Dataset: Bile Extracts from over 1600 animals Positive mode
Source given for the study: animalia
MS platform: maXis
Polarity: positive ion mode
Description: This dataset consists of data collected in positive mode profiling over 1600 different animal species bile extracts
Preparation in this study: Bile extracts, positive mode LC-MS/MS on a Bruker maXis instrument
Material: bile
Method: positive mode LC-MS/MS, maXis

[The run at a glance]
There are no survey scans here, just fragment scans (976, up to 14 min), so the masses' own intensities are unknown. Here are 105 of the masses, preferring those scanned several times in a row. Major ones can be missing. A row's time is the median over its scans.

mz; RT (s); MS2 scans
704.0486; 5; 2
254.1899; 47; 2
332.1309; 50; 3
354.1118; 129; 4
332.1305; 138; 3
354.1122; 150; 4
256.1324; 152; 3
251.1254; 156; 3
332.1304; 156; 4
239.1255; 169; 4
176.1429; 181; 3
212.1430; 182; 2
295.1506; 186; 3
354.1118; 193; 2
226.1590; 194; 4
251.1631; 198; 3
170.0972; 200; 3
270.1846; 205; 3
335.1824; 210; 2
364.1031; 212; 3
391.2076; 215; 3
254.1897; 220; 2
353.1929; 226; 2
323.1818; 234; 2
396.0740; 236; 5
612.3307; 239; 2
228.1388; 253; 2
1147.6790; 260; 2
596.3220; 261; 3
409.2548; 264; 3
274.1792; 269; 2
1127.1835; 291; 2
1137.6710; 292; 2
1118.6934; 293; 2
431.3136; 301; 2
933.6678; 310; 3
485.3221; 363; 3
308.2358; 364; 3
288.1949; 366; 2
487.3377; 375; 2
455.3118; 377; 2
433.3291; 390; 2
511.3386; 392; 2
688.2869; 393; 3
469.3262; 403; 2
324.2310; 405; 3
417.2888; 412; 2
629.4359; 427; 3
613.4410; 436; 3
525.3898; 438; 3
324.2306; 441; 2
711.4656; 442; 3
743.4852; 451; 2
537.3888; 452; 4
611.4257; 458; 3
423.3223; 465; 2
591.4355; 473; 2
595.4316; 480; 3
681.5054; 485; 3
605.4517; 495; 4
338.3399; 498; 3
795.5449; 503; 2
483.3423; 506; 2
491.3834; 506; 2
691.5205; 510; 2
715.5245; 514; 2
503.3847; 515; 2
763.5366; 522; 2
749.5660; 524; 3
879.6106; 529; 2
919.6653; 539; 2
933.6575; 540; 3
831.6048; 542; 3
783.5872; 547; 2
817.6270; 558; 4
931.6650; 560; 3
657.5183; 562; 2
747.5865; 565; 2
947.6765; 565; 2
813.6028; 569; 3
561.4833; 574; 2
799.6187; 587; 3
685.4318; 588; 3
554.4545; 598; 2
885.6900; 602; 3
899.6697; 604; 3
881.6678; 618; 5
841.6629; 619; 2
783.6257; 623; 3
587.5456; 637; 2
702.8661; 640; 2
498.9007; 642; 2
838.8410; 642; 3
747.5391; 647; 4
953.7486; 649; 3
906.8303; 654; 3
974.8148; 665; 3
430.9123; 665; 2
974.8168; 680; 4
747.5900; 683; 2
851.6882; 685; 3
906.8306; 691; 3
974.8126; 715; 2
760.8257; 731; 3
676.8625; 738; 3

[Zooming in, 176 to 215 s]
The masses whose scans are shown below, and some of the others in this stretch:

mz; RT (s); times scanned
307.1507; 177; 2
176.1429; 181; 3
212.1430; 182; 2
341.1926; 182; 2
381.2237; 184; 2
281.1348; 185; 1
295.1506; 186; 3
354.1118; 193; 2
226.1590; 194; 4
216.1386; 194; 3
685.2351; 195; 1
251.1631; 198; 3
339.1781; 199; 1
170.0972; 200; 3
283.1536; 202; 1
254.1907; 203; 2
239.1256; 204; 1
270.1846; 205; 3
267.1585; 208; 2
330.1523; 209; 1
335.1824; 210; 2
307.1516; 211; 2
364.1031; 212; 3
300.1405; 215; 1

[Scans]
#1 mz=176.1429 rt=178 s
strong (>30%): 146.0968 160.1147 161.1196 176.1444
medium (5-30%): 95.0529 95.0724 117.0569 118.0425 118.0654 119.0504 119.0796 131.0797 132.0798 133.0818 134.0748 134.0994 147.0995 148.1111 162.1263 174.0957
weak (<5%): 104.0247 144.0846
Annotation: Ion formula C12H18N+; adduct and structure open. (p = 0.99).
Assigned peaks:
  118.0654 = C8H8N+ loss of C4H10
  132.0798 = C9H10N+ loss of C3H8
  146.0968 = C10H12N+ loss of C2H6
  148.1111 = C10H14N+ loss of C2H4
  162.1263 = C11H16N+ loss of CH2
  176.1444 = C12H18N+ (precursor)

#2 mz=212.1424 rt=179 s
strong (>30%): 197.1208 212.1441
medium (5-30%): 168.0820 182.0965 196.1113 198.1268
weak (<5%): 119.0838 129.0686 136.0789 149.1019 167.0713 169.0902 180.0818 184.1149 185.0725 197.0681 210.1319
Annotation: Likely formula C15H17N ([M+H]+, ion C15H18N+). (p = 0.84).
Assigned peaks:
  168.0820 = C12H10N+ loss of C3H8
  182.0965 = C13H12N+ loss of C2H6
  196.1113 = C14H14N+ loss of CH4
  212.1441 = C15H18N+ (precursor)

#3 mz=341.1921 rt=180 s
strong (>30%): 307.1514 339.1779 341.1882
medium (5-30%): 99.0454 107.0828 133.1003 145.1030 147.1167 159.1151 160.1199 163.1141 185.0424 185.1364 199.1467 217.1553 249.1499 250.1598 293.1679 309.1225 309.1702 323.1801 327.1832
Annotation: Losses from the precursor: H2O to 323.1801. Low-mass fragments fit 147.1167 C11H15+, 99.0454 C5H7O2+. Formula: undetermined. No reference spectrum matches.

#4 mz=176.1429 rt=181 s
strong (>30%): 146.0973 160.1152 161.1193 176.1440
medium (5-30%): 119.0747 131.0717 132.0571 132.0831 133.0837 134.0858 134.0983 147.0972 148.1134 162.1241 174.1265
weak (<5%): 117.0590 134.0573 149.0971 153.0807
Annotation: Ion formula C12H18N+; adduct and structure open. (p = 0.99).
Assigned peaks:
  146.0973 = C10H12N+ loss of C2H6
  148.1134 = C10H14N+ loss of C2H4
  176.1440 = C12H18N+ (precursor)

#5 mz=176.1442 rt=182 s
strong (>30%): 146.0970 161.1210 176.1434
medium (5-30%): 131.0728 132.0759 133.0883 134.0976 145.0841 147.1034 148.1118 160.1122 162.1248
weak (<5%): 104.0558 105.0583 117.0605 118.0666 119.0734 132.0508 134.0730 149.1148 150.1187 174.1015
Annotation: Ion formula C12H18N+; adduct and structure open. This scan alone may not settle the call. (p = 0.97).
Assigned peaks:
  134.0976 = C9H12N+ loss of C3H6
  146.0970 = C10H12N+ loss of C2H6
  148.1118 = C10H14N+ loss of C2H4
  160.1122 = C11H14N+ loss of CH4
  176.1434 = C12H18N+ (precursor)

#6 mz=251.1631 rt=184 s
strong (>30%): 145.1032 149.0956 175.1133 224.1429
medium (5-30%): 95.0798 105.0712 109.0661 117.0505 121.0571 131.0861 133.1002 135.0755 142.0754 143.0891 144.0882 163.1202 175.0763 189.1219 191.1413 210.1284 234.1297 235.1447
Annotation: Best ion formula, uncertain: C15H23O3+. Much of the strong signal is not assigned to this ion.

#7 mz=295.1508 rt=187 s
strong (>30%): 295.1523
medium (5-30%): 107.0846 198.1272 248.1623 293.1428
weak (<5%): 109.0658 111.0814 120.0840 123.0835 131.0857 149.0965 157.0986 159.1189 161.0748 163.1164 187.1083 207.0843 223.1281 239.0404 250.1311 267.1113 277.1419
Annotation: Losses from the precursor: H2O to 277.1419, CH3NO to 250.1311. Low-mass fragments fit 131.0857 C10H11+, 111.0814 C7H11O+, 109.0658 C7H9O+. Formula: undetermined. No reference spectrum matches.

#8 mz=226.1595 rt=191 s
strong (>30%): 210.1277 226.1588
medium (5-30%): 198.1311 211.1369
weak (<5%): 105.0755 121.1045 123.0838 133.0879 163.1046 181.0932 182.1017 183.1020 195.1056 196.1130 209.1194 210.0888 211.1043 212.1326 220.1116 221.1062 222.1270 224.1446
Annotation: Ion formula C16H20N+; adduct and structure open. This scan alone may not settle the call. (p = 0.97).
Assigned peaks:
  196.1130 = C14H14N+ loss of C2H6
  210.1277 = C15H16N+ loss of CH4
  226.1588 = C16H20N+ (precursor)

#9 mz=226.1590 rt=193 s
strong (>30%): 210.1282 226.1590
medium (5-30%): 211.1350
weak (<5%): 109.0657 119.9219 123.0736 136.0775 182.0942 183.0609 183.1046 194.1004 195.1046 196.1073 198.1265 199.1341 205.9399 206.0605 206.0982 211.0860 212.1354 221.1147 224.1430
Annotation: Ion formula C16H20N+; adduct and structure open. (p = 0.99).
Assigned peaks:
  198.1265 = C14H16N+ loss of C2H4
  210.1282 = C15H16N+ loss of CH4
  226.1590 = C16H20N+ (precursor)

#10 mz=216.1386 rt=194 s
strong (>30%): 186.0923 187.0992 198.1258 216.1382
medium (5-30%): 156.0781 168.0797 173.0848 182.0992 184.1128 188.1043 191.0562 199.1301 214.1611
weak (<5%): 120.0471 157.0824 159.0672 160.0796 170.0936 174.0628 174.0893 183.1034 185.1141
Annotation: Likely formula C14H17NO ([M+H]+, ion C14H18NO+). (p = 0.93). Class: Quinolines and derivatives.
Assigned peaks:
  168.0797 = C12H10N+
  184.1128 = C13H14N+ loss of CH4O
  186.0923 = C12H12NO+ loss of C2H6
  198.1258 = C14H16N+ loss of H2O
  216.1382 = C14H18NO+ (precursor)

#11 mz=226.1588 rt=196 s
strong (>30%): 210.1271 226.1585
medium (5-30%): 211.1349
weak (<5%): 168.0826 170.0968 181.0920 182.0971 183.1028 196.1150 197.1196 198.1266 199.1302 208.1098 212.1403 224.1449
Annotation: Ion formula C16H20N+; adduct and structure open. (p = 0.99).
Assigned peaks:
  182.0971 = C13H12N+ loss of C3H8
  198.1266 = C14H16N+ loss of C2H4
  210.1271 = C15H16N+ loss of CH4
  226.1585 = C16H20N+ (precursor)

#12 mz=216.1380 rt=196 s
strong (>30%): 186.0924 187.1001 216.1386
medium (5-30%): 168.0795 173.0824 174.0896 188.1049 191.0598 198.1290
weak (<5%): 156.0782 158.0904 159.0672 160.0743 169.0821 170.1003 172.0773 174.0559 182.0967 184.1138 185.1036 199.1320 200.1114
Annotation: Likely formula C14H17NO ([M+H]+, ion C14H18NO+). (p = 0.94). Class: Quinolines and derivatives.
Assigned peaks:
  168.0795 = C12H10N+
  174.0896 = C11H12NO+ loss of C3H6
  182.0967 = C13H12N+
  186.0924 = C12H12NO+ loss of C2H6
  198.1290 = C14H16N+ loss of H2O
  216.1386 = C14H18NO+ (precursor)

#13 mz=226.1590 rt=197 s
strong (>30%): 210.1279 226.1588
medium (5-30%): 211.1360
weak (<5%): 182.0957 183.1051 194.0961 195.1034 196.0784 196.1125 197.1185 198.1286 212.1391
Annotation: Ion formula C16H20N+; adduct and structure open. (p = 0.99).
Assigned peaks:
  196.1125 = C14H14N+ loss of C2H6
  198.1286 = C14H16N+ loss of C2H4
  210.1279 = C15H16N+ loss of CH4
  226.1588 = C16H20N+ (precursor)

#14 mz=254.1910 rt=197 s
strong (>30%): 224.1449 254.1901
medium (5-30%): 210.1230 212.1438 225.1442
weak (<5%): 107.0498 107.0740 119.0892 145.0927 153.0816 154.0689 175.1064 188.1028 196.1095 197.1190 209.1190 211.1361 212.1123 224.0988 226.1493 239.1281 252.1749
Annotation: Losses from the precursor: C3H6 to 212.1438. Formula candidates: C18H24N+, score 0.76. Top candidate: [M+H]+ of C18H23N. Assuming C18H24N+: assigned product ions: 224.1449 C16H18N+, 212.1438 C15H18N+. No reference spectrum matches.

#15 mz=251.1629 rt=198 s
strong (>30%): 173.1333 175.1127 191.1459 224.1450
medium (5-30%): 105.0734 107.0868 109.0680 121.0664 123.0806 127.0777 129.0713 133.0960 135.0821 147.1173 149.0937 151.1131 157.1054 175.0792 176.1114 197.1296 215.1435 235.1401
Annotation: Best ion formula, uncertain: C15H23O3+. Much of the strong signal is not assigned to this ion.

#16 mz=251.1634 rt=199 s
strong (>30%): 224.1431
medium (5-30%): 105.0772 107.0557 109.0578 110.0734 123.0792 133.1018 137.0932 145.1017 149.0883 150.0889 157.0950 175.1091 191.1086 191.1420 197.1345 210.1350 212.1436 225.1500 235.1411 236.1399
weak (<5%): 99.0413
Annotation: Low-mass fragments fit 145.1017 C11H13+, 133.1018 C10H13+. Formula: undetermined. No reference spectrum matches.

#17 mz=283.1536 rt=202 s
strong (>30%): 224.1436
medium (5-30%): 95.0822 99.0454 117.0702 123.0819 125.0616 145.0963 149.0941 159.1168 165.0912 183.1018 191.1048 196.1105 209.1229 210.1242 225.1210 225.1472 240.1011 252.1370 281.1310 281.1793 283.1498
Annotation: Best ion formula, uncertain: C15H23O5+. Much of the strong signal is not assigned to this ion.

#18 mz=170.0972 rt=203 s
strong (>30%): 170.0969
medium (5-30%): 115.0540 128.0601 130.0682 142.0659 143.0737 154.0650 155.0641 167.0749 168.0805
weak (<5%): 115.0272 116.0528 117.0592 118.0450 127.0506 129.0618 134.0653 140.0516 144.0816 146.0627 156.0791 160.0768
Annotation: Ion formula C12H12N+; adduct and structure open. This scan alone may not settle the call.

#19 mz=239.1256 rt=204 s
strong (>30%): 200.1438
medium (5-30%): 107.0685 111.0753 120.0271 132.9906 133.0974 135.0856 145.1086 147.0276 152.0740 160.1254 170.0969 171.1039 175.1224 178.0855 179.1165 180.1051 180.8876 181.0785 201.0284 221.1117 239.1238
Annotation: Low-mass fragments fit 170.0969 C12H12N+, 107.0685 C4H11O3+. Formula: undetermined. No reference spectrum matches.

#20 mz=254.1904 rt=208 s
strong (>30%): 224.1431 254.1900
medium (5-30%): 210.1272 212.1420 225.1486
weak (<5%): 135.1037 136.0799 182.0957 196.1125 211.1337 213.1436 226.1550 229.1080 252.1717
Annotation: Ion formula C18H24N+; adduct and structure open. (p = 1.00).
Assigned peaks:
  196.1125 = C14H14N+ loss of C4H10
  210.1272 = C15H16N+ loss of C3H8
  212.1420 = C15H18N+ loss of C3H6
  224.1431 = C16H18N+ loss of C2H6
  254.1900 = C18H24N+ (precursor)

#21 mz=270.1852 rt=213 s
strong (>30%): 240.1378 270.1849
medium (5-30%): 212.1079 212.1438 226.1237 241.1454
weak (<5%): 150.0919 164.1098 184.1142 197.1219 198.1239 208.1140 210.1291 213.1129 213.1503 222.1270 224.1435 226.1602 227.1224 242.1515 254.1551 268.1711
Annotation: Ion formula C18H24NO+; adduct and structure open. (p = 0.99).
Assigned peaks:
  150.0919 = C9H12NO+ loss of C9H12
  210.1291 = C15H16N+ loss of C3H8O
  212.1079 = C14H14NO+ loss of C4H10
  212.1438 = C15H18N+ loss of C3H6O
  222.1270 = C16H16N+
  224.1435 = C16H18N+ loss of C2H6O
  226.1237 = C15H16NO+ loss of C3H8
  226.1602 = C16H20N+ loss of C2H4O
  240.1378 = C16H18NO+ loss of C2H6
  254.1551 = C17H20NO+ loss of CH4
  270.1849 = C18H24NO+ (precursor)

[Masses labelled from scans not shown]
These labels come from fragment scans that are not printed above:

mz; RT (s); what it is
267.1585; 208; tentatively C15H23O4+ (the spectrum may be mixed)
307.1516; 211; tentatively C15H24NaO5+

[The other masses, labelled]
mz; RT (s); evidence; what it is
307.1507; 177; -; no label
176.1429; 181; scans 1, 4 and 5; C12H18N+
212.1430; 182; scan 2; probably C15H17N [M+H]+
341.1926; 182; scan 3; no label
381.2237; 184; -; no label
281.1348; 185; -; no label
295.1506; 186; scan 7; no label
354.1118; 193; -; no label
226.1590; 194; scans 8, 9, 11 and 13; probably C16H20N+
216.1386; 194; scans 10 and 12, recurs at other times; probably C14H17NO [M+H]+ (perhaps background, or a peak's tail)
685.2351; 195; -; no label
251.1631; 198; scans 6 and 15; tentatively C15H23O3+ (the spectrum may be mixed)
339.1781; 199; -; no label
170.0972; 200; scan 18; probably C12H12N+
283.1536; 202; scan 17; tentatively C15H23O5+ (the spectrum may be mixed)
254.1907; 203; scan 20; C18H24N+
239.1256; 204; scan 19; no label
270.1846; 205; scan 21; C18H24NO+
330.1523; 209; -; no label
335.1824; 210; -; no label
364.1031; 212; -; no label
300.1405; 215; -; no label